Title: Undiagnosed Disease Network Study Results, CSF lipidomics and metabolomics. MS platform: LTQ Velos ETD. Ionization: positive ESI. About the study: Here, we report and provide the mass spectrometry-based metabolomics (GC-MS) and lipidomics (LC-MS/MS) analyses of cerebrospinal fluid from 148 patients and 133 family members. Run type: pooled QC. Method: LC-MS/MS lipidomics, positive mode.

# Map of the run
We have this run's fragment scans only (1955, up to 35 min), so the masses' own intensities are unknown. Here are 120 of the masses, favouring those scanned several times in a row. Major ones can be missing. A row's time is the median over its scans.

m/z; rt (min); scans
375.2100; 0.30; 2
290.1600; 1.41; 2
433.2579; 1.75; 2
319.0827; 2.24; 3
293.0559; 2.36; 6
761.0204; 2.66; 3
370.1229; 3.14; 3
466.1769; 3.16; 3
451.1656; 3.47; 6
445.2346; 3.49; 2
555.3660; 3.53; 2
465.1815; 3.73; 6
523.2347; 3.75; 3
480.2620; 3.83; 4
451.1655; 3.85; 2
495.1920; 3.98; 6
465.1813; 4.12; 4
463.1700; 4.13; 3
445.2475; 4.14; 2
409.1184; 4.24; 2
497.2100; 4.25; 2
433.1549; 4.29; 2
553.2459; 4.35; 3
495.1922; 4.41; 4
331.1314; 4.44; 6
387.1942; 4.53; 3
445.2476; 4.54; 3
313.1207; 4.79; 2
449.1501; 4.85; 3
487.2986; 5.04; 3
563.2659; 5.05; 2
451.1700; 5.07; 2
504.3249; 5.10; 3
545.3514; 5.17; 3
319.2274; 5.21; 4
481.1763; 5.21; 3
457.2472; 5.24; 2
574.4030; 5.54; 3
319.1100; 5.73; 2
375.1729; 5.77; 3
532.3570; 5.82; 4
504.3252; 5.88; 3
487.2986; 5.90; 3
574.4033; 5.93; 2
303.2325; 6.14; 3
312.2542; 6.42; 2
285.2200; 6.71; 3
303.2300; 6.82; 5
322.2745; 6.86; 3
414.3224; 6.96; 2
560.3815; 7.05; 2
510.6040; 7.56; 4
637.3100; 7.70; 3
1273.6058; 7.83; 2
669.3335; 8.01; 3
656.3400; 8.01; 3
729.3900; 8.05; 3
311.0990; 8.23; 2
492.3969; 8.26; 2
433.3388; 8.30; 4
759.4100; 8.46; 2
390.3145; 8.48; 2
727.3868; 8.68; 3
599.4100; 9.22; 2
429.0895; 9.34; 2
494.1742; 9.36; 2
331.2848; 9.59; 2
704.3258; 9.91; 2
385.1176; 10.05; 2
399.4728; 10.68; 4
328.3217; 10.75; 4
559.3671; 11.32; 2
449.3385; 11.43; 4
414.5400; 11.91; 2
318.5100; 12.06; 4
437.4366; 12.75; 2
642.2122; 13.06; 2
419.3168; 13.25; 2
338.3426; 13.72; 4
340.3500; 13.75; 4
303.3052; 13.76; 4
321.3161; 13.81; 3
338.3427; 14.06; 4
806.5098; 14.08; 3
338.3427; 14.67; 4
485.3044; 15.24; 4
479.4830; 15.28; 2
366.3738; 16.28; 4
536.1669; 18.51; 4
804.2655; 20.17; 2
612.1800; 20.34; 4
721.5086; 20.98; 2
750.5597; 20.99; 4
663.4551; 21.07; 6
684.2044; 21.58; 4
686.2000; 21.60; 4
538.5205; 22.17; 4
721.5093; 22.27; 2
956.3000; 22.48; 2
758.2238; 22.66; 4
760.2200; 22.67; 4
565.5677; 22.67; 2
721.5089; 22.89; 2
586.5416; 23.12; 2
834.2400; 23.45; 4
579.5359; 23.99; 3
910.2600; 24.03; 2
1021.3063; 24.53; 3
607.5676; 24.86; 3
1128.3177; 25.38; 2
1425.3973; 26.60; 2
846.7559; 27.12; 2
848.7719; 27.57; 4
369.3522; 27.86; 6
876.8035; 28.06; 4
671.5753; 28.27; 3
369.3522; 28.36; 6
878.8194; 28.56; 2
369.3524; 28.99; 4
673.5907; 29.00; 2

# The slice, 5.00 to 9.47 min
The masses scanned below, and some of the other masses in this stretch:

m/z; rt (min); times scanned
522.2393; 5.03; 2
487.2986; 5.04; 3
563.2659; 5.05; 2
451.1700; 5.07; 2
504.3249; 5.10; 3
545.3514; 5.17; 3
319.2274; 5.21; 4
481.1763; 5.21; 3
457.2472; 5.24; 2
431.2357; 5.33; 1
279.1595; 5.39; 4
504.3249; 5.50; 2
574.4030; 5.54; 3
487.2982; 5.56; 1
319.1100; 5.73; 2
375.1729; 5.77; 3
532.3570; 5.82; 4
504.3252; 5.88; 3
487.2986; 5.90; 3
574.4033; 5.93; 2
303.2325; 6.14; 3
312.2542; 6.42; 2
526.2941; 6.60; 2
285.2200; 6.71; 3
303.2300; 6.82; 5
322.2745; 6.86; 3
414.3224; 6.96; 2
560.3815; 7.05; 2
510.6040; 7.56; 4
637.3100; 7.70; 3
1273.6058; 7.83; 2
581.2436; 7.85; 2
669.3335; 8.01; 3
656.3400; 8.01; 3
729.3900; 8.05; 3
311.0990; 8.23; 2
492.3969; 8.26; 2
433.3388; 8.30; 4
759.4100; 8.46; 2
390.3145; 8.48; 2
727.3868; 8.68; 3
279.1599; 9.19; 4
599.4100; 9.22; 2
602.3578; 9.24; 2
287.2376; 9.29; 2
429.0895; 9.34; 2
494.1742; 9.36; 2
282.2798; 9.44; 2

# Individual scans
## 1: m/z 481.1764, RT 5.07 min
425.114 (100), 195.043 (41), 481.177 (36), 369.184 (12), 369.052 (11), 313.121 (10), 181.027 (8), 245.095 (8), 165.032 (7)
Mass differences fit C4H8 to 425.114. Ranked ion formulas (unconfirmed): C20H35O9P2+ 0.45; C25H31NaO6P+ 0.20.

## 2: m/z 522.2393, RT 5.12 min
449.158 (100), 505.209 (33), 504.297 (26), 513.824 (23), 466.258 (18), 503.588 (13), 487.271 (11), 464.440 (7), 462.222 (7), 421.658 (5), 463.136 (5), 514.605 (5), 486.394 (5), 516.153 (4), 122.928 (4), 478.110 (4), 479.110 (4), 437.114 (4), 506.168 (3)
Ion formula probably C32H32N3O4+. This scan alone may not settle the call.

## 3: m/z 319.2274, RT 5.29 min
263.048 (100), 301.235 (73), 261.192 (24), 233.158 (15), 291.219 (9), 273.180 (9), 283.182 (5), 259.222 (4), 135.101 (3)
Composition C20H31O3+; not identified further. This scan alone may not settle the call. Some main peaks are unassigned, so the spectrum may be mixed.

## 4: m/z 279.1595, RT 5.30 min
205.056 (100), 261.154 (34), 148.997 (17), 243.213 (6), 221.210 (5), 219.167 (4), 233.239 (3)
Composition C16H23O4+; not identified further. This scan alone may not settle the call. Some main peaks are unassigned, so the spectrum may be mixed.

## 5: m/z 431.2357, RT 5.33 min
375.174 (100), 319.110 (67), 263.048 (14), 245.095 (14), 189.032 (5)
Mass differences fit C4H8 to 375.174. Ranked ion formulas (unconfirmed): C25H36O4P+ 0.36.

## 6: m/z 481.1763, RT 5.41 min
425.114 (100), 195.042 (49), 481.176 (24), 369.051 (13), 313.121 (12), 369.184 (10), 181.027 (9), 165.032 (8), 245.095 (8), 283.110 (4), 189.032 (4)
Mass differences fit C4H8 to 425.114. Ranked ion formulas (unconfirmed): C20H35O9P2+ 0.50; C25H31NaO6P+ 0.21.

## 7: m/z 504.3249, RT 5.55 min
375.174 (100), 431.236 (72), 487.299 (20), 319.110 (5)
Ion formula probably C29H47NO4P+.
Chance of each structure for C29H43O4P [M+NH4]+:
CC(C)(C)c1cc2c(c(C(C)(C)C)c1)OP(=O)(O)Oc1c(cc(C(C)(C)C)cc1C(C)(C)C)C2: 0.47
not listed: 0.53
Peak assignments:
319.110: C17H20O4P+
375.174: C21H28O4P+
431.236: C25H36O4P+
487.299: C29H44O4P+

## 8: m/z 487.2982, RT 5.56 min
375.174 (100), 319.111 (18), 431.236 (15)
Tentatively CC(C)(C)c1cc2c(c(C(C)(C)C)c1)OP(=O)(O)Oc1c(cc(C(C)(C)C)cc1C(C)(C)C)C2 (C29H43O4P, [M+H]+). Class: Organic phosphoric acids and derivatives.
Chance of each structure for C29H43O4P [M+H]+:
CC(C)(C)c1cc2c(c(C(C)(C)C)c1)OP(=O)(O)Oc1c(cc(C(C)(C)C)cc1C(C)(C)C)C2: 0.54
CC(C)(C)c1ccc2c(C(C)(C)C)c1Cc1c(C(C)(C)C)ccc(c1C(C)(C)C)OP(=O)(O)O2: 0.04
COP1(=O)Oc2c(cc(C(C)(C)C)cc2C(C)(C)C)-c2cc(C(C)(C)C)cc(C(C)(C)C)c2O1: 0.04
CC(C)(C)c1cc2c(c(C(C)(C)C)c1)Cc1c(cc(C(C)(C)C)cc1C(C)(C)C)OP(=O)(O)O2: 0.04
not listed: 0.34
Peak assignments:
319.111: C17H20O4P+
375.174: C21H28O4P+
431.236: C25H36O4P+

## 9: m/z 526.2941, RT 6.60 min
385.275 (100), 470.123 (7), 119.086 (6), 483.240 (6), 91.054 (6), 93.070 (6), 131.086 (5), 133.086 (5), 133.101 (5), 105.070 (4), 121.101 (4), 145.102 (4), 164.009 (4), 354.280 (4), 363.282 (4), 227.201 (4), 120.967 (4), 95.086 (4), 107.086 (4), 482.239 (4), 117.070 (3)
Lipid: LPE 22:6 (C27H44NO7P, [M+H]+). The chain is known only by its carbons and double bonds.
Peak assignments:
91.054: C7H7+
93.070: C7H9+
105.070: C8H9+
119.086: C9H11+
121.101: C9H13+
131.086: C10H11+
133.101: C10H13+
145.102: C11H13+
354.280: C24H36NO+
385.275: C25H37O3+

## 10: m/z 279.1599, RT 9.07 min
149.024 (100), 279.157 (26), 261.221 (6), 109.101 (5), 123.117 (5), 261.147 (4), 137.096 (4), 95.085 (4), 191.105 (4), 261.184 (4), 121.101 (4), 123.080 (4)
Ion C16H23O4+, likely [M+H]+ of C16H22O4; structure open. Class: Benzene and substituted derivatives.
Peak assignments:
95.085: C7H11+
109.101: C8H13+
123.117: C9H15+
137.096: C9H13O+
149.024: C8H5O3+
279.157: precursor

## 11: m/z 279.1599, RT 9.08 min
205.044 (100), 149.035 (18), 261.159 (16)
Composition C16H23O4+; not identified further. This scan alone may not settle the call. Some main peaks are unassigned, so the spectrum may be mixed.

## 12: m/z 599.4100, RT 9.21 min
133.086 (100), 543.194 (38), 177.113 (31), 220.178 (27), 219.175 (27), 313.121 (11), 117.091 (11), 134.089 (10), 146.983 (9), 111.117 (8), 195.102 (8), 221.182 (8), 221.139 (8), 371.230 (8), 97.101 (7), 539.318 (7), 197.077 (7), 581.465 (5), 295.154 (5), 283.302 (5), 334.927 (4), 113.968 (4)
Small ions: 133.086 C6H13O3+, 117.091 C6H13O2+, 111.117 C8H15+, 97.101 C7H13+.

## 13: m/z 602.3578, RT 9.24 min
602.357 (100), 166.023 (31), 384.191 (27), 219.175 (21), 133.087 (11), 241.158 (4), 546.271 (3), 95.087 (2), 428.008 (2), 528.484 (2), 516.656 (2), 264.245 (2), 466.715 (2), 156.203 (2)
[M+Na]+ of C34H49N3O5, probably Cn1c(=O)n(Cc2cc(C(C)(C)C)c(O)c(C(C)(C)C)c2)c(=O)n(Cc2cc(C(C)(C)C)c(O)c(C(C)(C)C)c2)c1=O. Class: Benzene and substituted derivatives.
Chance of each structure for C34H49N3O5 [M+Na]+:
Cn1c(=O)n(Cc2cc(C(C)(C)C)c(O)c(C(C)(C)C)c2)c(=O)n(Cc2cc(C(C)(C)C)c(O)c(C(C)(C)C)c2)c1=O: 0.76
not listed: 0.24
Peak assignments:
95.087: C7H11+
166.023: C4H5N3NaO3+
219.175: C15H23O+
241.158: C15H22NaO+
264.245: C16H30N3+
384.191: C19H27N3NaO4+
602.357: precursor

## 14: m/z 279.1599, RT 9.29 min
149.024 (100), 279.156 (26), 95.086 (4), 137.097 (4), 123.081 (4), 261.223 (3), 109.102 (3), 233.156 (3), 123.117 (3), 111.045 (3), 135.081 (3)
[M+H]+ of C16H22O4; a weak lead is Dibutyl phthalate, CCCCOC(=O)c1ccccc1C(=O)OCCCC or something close to it. Class: Benzene and substituted derivatives.
Peak assignments:
95.086: C7H11+
123.081: C8H11O+
137.097: C9H13O+
149.024: C8H5O3+

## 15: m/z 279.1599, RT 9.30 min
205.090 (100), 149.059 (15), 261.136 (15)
Composition C16H23O4+; not identified further. This scan alone may not settle the call. Some main peaks are unassigned, so the spectrum may be mixed.

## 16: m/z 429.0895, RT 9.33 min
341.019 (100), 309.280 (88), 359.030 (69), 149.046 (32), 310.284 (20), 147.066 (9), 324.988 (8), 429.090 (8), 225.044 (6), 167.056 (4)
Reads as siloxane background ion.

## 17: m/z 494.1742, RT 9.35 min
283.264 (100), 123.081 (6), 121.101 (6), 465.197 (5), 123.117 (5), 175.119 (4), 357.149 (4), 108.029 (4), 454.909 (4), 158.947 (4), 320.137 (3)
Small ions: 123.081 C8H11O+, 121.101 C9H13+.

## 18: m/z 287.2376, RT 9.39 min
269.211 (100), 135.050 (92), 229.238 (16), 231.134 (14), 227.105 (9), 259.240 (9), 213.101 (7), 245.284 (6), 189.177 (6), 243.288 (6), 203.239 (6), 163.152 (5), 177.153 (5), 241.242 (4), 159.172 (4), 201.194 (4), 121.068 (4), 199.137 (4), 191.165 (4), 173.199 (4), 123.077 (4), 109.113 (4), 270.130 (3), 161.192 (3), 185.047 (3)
Composition C20H31O+; not identified further. This scan alone may not settle the call.

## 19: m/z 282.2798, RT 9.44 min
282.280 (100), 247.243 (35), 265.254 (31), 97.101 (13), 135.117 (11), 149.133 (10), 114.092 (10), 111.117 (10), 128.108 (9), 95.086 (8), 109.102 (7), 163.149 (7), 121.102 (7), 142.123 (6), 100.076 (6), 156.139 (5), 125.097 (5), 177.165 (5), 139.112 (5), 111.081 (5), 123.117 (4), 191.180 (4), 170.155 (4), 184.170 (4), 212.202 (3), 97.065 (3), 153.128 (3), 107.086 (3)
Tentatively the lipid FA 18:1 amide (C18H35NO, [M+H]+).
Peak assignments:
95.086: C7H11+
97.065: C6H9O+
97.101: C7H13+
100.076: C5H10NO+
107.086: C8H11+
109.102: C8H13+
111.081: C7H11O+
111.117: C8H15+
114.092: C6H12NO+
121.102: C9H13+
123.117: C9H15+
125.097: C8H13O+
128.108: C7H14NO+
135.117: C10H15+
139.112: C9H15O+
142.123: C8H16NO+
149.133: C11H17+
153.128: C10H17O+
156.139: C9H18NO+
170.155: C10H20NO+
184.170: C11H22NO+
212.202: C13H26NO+
247.243: C18H31+
265.254: C18H33O+
282.280: precursor

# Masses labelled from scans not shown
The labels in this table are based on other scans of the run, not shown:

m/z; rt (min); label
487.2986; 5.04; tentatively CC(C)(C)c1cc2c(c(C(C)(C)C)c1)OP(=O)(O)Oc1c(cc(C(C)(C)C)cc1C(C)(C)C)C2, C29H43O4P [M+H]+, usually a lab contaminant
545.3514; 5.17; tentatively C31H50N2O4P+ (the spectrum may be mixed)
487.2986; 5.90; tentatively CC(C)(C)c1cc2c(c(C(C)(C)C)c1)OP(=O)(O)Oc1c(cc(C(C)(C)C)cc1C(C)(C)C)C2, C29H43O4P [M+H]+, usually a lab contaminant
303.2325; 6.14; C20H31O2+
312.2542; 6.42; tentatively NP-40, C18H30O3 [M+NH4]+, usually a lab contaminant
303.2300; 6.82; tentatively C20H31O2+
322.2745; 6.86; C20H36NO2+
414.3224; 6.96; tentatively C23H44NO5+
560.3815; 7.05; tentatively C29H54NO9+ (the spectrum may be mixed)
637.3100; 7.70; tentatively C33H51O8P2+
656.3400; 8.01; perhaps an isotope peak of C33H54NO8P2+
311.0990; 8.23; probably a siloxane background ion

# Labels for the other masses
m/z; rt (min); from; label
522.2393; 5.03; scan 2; tentatively C32H32N3O4+
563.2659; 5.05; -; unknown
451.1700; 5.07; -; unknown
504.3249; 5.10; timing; probably [M+NH4]+ of the molecule that gives 487.2986 (C29H43O4P), usually a lab contaminant
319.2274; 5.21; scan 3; probably C20H31O3+ (the spectrum may be mixed)
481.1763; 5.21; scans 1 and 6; unknown
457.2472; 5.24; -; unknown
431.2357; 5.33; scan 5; unknown
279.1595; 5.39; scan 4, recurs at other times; probably C16H23O4+ (the spectrum may be mixed) (perhaps background, or a peak's tail)
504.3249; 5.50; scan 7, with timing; probably [M+NH4]+ of the molecule that gives 487.2982 (C29H43O4P), usually a lab contaminant
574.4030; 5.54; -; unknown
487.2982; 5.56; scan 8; tentatively CC(C)(C)c1cc2c(c(C(C)(C)C)c1)OP(=O)(O)Oc1c(cc(C(C)(C)C)cc1C(C)(C)C)C2, C29H43O4P [M+H]+, usually a lab contaminant
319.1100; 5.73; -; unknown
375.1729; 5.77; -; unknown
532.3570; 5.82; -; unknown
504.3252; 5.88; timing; probably [M+NH4]+ of the molecule that gives 487.2986 (C29H43O4P), usually a lab contaminant
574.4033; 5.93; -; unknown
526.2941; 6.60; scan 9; LPE 22:6, C27H44NO7P [M+H]+
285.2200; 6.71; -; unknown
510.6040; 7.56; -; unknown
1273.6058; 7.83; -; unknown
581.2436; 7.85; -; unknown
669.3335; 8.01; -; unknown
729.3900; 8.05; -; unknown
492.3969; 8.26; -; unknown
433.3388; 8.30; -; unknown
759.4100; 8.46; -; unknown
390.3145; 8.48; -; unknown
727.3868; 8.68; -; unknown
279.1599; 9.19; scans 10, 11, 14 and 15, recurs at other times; tentatively Dibutyl phthalate or an isomer, C16H22O4 [M+H]+, usually a lab contaminant (perhaps background, or a peak's tail)
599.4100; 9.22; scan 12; unknown
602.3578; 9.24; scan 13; likely Cn1c(=O)n(Cc2cc(C(C)(C)C)c(O)c(C(C)(C)C)c2)c(=O)n(Cc2cc(C(C)(C)C)c(O)c(C(C)(C)C)c2)c1=O, C34H49N3O5 [M+Na]+, usually a lab contaminant
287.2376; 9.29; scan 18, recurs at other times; probably C20H31O+ (perhaps background, or a peak's tail)
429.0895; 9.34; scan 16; probably a siloxane background ion
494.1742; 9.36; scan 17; unknown
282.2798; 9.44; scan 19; tentatively FA 18:1 amide, C18H35NO [M+H]+, usually a lab contaminant

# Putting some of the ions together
- At 5.04 min, 2 masses probably come from one molecule, tentatively CC(C)(C)c1cc2c(c(C(C)(C)C)c1)OP(=O)(O)Oc1c(cc(C(C)(C)C)cc1C(C)(C)C)C2 (C29H43O4P), usually a lab contaminant: 487.2986 [M+H]+ and 504.3249 [M+NH4]+.
- At 5.56 min, 2 masses probably come from one molecule, tentatively CC(C)(C)c1cc2c(c(C(C)(C)C)c1)OP(=O)(O)Oc1c(cc(C(C)(C)C)cc1C(C)(C)C)C2 (C29H43O4P), usually a lab contaminant: 487.2982 [M+H]+ and 504.3249 [M+NH4]+.
- At 5.90 min, 2 masses probably come from one molecule, tentatively CC(C)(C)c1cc2c(c(C(C)(C)C)c1)OP(=O)(O)Oc1c(cc(C(C)(C)C)cc1C(C)(C)C)C2 (C29H43O4P), usually a lab contaminant: 487.2986 [M+H]+ and 504.3252 [M+NH4]+.